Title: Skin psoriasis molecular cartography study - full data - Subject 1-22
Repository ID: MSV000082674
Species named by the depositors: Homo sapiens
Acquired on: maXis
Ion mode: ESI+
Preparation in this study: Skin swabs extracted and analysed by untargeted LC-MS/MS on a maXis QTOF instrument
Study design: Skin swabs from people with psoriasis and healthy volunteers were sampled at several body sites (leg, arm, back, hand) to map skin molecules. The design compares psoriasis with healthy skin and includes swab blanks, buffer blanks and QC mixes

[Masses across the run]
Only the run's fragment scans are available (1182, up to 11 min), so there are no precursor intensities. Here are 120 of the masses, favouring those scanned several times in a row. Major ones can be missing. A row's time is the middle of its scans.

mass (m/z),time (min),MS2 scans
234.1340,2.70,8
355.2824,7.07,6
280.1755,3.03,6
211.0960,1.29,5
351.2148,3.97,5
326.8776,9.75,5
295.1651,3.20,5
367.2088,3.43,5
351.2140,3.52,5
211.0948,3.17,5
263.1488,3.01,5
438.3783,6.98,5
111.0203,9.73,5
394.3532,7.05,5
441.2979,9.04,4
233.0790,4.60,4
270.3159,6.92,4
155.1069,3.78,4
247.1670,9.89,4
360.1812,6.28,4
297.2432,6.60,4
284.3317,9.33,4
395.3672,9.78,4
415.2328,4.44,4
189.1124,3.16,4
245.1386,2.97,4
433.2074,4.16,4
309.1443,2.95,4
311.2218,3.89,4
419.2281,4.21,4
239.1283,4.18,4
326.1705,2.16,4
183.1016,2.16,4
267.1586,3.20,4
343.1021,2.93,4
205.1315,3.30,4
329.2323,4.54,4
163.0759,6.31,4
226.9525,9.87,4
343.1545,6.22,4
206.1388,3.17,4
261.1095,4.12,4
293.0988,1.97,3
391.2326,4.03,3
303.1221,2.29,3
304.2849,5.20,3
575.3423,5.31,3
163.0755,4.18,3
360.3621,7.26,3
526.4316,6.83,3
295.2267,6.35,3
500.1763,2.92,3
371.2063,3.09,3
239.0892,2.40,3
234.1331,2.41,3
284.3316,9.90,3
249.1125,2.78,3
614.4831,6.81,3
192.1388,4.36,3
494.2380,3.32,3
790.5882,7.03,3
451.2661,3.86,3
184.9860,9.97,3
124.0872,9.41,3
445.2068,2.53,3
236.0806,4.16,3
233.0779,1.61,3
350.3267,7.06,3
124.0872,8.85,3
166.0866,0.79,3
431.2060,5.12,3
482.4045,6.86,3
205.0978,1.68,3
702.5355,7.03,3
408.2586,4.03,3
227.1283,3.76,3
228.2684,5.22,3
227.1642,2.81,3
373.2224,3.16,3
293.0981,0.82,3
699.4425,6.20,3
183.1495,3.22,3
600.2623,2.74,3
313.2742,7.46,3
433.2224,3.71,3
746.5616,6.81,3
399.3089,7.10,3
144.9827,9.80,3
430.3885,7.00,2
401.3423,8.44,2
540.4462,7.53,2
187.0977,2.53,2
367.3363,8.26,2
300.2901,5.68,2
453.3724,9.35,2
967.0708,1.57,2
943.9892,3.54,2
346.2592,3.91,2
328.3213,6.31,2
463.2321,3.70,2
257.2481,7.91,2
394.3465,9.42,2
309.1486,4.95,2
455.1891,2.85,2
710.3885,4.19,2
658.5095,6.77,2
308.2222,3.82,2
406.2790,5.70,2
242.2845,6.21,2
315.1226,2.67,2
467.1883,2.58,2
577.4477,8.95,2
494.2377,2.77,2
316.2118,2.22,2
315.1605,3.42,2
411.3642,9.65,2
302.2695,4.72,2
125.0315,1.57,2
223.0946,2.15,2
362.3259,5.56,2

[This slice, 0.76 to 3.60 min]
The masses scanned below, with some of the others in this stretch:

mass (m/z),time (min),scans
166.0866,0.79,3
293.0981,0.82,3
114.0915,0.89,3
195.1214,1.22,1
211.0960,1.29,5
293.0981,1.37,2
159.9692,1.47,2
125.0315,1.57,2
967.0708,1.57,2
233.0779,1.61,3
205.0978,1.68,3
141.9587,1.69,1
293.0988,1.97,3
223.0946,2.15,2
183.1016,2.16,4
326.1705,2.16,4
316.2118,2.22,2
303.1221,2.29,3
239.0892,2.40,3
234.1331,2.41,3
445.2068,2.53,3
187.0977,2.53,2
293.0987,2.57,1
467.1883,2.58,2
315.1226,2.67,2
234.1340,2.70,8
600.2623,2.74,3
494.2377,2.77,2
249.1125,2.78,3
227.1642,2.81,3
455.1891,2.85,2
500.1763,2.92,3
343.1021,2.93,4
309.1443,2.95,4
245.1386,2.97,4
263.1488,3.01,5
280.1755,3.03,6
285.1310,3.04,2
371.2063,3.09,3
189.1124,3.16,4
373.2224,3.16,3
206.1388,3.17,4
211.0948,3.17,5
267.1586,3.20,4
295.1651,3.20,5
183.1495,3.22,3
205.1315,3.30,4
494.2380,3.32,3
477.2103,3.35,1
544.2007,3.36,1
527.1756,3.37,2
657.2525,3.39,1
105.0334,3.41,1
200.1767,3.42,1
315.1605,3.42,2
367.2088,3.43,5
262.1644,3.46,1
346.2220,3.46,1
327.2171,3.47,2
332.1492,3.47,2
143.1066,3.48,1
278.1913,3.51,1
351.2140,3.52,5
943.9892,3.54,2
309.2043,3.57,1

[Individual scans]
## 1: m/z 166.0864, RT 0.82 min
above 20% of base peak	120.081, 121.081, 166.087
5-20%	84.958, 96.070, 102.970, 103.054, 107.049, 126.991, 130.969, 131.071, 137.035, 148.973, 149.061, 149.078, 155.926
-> Ion formula C9H12NO2+; adduct and structure open.
Fragment ions: 166.087 precursor; 149.061 C9H9O2+ (NH3 lost); 120.081 C8H10N+ (CH2O2 lost); 107.049 C7H7O+ (C2H5NO lost); 103.054 C8H7+ (CH5NO2 lost)

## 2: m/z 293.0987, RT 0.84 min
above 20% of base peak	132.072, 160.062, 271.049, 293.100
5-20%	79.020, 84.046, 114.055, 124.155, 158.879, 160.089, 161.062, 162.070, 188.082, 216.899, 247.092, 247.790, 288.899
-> Ion C10H17N2O8+, likely [M+H]+ of C10H16N2O8; structure open.

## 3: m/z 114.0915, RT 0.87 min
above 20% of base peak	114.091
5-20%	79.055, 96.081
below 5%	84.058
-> Ion C6H12NO+, likely [M+H]+ of C6H11NO; structure open.
Fragment ions: 114.091 precursor; 96.081 C6H10N+ (H2O lost); 79.055 C6H7+ (H2O + NH3 lost)
Ranked candidates for C6H11NO [M+H]+: 8-oxa-3-azabicyclo[3.2.1]octane, C1CC2CNCC1O2 0.23; 1-amino-3-cycloprop-2-en-1-ylpropan-2-ol, NCC(O)CC1C=C1 0.10; 6-aminobicyclo[3.1.0]hexan-2-ol, NC1C2CCC(O)C12 0.07; other 0.60

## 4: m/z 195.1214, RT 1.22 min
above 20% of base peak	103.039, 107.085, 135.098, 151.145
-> Ion formula probably C8H19O5+. Another ion of the same compound would help confirm this.

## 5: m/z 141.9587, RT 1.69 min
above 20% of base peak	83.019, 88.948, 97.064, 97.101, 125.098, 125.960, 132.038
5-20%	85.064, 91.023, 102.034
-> No confident formula. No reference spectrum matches.

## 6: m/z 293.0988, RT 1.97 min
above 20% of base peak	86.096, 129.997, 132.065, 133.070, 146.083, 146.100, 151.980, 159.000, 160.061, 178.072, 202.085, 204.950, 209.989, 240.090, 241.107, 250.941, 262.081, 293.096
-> Tentatively EDTA, O=C(O)CN(CCN(CC(=O)O)CC(=O)O)CC(=O)O (C10H16N2O8, [M+H]+).

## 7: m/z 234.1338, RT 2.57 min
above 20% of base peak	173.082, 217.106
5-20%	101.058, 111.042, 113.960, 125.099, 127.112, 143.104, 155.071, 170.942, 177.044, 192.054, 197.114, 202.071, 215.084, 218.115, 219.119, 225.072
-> Ion formula C10H20NO5+; adduct and structure open.
Fragment ions: 217.106 C10H17O5+ (NH3 lost); 155.071 C8H11O3+; 127.112 C8H15O+; 101.058 C5H9O2+

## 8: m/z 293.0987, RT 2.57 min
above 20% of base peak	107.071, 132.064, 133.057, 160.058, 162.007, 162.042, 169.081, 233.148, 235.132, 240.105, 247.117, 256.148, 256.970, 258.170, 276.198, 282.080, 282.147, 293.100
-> By mass alone: 107.071 C4H11O3+. No confident formula. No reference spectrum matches.

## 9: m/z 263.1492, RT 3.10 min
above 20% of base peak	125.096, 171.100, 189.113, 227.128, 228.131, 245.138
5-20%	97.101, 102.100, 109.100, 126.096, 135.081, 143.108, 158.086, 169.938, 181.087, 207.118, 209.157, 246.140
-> Ion C12H23O6+, likely [M+H]+ of C12H22O6; structure open. Class: Hydroxy acids and derivatives.
Fragment ions: 245.138 C12H21O5+ (H2O lost); 227.128 C12H19O4+ (2 H2O lost); 189.113 C9H17O4+ (C3H6O2 lost); 171.100 C9H15O3+ (C3H8O3 lost); 135.081 C9H11O+; 125.096 C8H13O+; 109.100 C8H13+; 97.101 C7H13+

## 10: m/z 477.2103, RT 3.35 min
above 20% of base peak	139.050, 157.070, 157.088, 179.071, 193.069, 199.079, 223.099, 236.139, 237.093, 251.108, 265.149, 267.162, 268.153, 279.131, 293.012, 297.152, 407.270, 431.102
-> Ion formula probably C25H33O9+. A better scan would help confirm this. Much of the strong signal is not assigned to this ion.

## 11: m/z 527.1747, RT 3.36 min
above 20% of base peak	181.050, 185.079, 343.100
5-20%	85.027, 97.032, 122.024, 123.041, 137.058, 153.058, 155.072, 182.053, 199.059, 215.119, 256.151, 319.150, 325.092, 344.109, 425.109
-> Ion C24H31O13+, likely [M+H]+ of C24H30O13; structure open.
Fragment ions: 425.109 C19H21O11+; 343.100 C15H19O9+; 325.092 C15H17O8+; 199.059 C9H11O5+; 185.079 C9H13O4+; 181.050 C9H9O4+
Ranked candidates for C24H30O13 [M+H]+: COc1cc(C(=O)OCC2OC(Oc3cc(OC)c(OC)c(OC)c3)C(O)C(O)C2O)cc(OC)c1O 0.20; COc1cc(OC)c(OC2OC(COC(=O)c3cc(OC)c(O)c(OC)c3)C(O)C(O)C2O)c(OC)c1 (in silico) 0.03; other 0.77

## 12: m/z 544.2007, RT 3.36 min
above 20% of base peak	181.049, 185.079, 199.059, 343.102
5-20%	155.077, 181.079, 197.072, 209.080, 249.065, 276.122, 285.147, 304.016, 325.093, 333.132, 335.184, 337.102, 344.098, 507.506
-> Comes out with scan 11, and together they fit one molecule, C24H30O13, as [M+H]+ there and [M+NH4]+ here. That would make the ion C24H34NO13+.
Fragment ions: 344.098 C14H18NO9+; 343.102 C15H19O9+; 335.184 C19H27O5+; 333.132 C18H21O6+; 325.093 C15H17O8+; 304.016 C6H10NO13+; 285.147 C18H21O3+; 276.122 C15H18NO4+; 209.080 C11H13O4+; 199.059 C9H11O5+; 185.079 C9H13O4+; 181.049 C9H9O4+
Ranked candidates for C24H30O13 [M+NH4]+: COc1cc(C(=O)OCC2OC(Oc3cc(OC)c(OC)c(OC)c3)C(O)C(O)C2O)cc(OC)c1O 0.29; other 0.71

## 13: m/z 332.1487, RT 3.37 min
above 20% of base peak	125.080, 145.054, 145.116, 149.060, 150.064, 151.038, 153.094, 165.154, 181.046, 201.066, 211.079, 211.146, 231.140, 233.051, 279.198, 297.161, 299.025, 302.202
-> Ion C18H22NO5+, likely [M+H]+ of C18H21NO5; structure open. Much of the strong signal is not assigned to this ion.

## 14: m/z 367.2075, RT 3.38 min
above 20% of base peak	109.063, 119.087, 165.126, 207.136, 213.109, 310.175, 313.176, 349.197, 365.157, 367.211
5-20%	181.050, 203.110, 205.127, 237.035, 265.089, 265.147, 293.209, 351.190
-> Ion formula probably C18H32NaO6+. A better scan would help confirm this.

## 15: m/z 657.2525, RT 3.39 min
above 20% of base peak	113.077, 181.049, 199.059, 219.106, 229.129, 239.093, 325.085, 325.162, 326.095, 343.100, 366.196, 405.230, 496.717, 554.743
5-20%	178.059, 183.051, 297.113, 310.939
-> Ion formula probably C34H41O13+. A better scan would help confirm this.

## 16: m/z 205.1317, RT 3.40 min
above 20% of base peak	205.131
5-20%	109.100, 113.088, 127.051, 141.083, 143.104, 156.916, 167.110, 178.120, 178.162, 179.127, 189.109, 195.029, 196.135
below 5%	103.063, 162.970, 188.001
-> Ion formula probably C10H18N2NaO+. A better scan would help confirm this.

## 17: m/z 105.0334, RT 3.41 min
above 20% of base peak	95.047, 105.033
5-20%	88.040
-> Ion formula C7H5O+; adduct and structure open. A better scan would help confirm this.

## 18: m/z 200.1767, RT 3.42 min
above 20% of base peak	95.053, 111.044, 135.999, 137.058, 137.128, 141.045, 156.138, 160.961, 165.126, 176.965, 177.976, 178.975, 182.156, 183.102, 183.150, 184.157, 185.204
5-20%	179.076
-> Ion formula C10H22N3O+; adduct and structure open. A better scan would help confirm this. Much of the strong signal is not assigned to this ion.

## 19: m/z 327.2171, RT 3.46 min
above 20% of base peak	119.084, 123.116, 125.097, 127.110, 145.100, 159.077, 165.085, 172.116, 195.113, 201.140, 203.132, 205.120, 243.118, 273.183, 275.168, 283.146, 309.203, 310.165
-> Ion formula probably C18H31O5+. A better scan would help confirm this. Much of the strong signal is not assigned to this ion.

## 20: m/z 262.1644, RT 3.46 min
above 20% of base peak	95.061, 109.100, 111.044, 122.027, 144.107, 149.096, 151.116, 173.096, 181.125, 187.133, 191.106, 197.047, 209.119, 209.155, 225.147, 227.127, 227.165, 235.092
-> Ion formula probably C12H24NO5+. Much of the strong signal is not assigned to this ion.

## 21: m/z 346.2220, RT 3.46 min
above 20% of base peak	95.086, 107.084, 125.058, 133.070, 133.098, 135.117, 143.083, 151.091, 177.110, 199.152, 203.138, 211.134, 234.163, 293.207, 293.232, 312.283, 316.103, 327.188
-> Ion formula probably C17H32NO6+. The call may need more than this one scan. Much of the strong signal is not assigned to this ion.

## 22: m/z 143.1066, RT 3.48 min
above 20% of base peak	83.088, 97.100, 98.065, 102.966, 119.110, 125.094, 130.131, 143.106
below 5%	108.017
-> Ion C8H15O2+, likely [M+H]+ of C8H14O2; structure open.

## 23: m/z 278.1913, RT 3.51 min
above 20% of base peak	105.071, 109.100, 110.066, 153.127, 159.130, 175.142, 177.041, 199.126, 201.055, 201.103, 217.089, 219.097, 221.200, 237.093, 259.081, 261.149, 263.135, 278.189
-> Ion formula probably C20H24N+. A better scan would help confirm this. Much of the strong signal is not assigned to this ion.

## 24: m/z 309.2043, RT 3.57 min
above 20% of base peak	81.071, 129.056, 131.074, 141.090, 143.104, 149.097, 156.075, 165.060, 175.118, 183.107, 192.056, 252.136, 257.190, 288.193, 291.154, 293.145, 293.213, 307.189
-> Ion formula probably C18H29O4+. A better scan would help confirm this. Much of the strong signal is not assigned to this ion.

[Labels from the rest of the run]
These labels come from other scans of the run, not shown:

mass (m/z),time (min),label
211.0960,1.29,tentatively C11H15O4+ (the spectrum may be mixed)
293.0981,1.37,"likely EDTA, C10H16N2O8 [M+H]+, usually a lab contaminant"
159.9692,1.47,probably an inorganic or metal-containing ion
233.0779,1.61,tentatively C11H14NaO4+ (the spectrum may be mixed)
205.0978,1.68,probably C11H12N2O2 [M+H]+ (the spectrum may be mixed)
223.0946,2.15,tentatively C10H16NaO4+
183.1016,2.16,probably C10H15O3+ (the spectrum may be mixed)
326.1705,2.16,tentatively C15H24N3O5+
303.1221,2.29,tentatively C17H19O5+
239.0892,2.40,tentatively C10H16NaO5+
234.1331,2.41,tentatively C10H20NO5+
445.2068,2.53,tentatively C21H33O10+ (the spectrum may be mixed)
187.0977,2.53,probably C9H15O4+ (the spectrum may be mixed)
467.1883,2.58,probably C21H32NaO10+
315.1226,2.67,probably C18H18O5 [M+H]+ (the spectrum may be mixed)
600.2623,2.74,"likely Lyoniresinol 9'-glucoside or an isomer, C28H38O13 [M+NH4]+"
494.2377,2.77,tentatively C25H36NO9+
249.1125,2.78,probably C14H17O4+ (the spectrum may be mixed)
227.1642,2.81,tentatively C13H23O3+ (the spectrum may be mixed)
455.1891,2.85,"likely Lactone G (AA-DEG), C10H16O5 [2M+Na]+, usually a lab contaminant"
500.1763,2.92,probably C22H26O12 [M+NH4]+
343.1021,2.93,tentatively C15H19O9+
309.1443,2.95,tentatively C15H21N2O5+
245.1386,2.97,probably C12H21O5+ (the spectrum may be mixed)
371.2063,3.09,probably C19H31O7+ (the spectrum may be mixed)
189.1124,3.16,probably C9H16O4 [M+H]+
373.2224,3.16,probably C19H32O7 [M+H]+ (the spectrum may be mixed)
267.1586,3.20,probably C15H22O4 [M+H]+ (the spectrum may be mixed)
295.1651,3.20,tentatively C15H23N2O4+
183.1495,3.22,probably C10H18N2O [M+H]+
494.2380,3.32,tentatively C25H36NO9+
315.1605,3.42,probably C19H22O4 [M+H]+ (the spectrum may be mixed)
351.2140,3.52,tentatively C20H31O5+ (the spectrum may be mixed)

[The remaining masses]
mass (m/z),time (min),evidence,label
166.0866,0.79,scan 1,C9H12NO2+
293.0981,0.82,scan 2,probably C10H16N2O8 [M+H]+
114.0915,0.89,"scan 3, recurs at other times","probably C6H11NO [M+H]+ (perhaps background, or a peak's tail)"
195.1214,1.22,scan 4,tentatively C8H19O5+
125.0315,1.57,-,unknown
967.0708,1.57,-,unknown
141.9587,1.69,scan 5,unknown
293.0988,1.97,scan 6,"tentatively EDTA, C10H16N2O8 [M+H]+, usually a lab contaminant"
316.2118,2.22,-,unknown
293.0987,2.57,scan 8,unknown
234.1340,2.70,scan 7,C10H20NO5+
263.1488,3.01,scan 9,probably C12H22O6 [M+H]+
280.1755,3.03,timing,probably [M+NH4]+ of the molecule that gives 263.1488 (C12H22O6)
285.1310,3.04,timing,probably [M+Na]+ of the molecule that gives 263.1488 (C12H22O6)
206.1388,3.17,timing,probably [M+NH4]+ of the molecule that gives 189.1124 (C9H16O4)
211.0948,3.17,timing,probably [M+Na]+ of the molecule that gives 189.1124 (C9H16O4)
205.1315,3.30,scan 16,tentatively C10H18N2NaO+
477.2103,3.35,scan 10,tentatively C25H33O9+ (the spectrum may be mixed)
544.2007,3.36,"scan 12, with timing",probably [M+NH4]+ of the molecule that gives 527.1756 (C24H30O13)
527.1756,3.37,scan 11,probably C24H30O13 [M+H]+
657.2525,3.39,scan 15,tentatively C34H41O13+
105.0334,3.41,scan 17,probably C7H5O+
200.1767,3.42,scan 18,probably C10H22N3O+ (the spectrum may be mixed)
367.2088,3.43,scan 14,tentatively C18H32NaO6+
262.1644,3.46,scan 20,tentatively C12H24NO5+ (the spectrum may be mixed)
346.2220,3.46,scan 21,tentatively C17H32NO6+ (the spectrum may be mixed)
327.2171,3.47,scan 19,tentatively C18H31O5+ (the spectrum may be mixed)
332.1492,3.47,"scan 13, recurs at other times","probably C18H21NO5 [M+H]+ (the spectrum may be mixed) (perhaps background, or a peak's tail)"
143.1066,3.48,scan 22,probably C8H14O2 [M+H]+
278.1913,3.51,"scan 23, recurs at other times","tentatively C20H24N+ (the spectrum may be mixed) (perhaps background, or a peak's tail)"
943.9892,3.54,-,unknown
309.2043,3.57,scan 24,tentatively C18H29O4+ (the spectrum may be mixed)

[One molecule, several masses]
- At 3.01 min, 3 masses probably come from one molecule, C12H22O6: 263.1488 [M+H]+, 285.1310 [M+Na]+ and 280.1755 [M+NH4]+.
- At 3.16 min, 3 masses probably come from one molecule, C9H16O4: 189.1124 [M+H]+, 211.0948 [M+Na]+ and 206.1388 [M+NH4]+.
- At 3.37 min, 2 masses probably come from one molecule, C24H30O13: 527.1756 [M+H]+ and 544.2007 [M+NH4]+.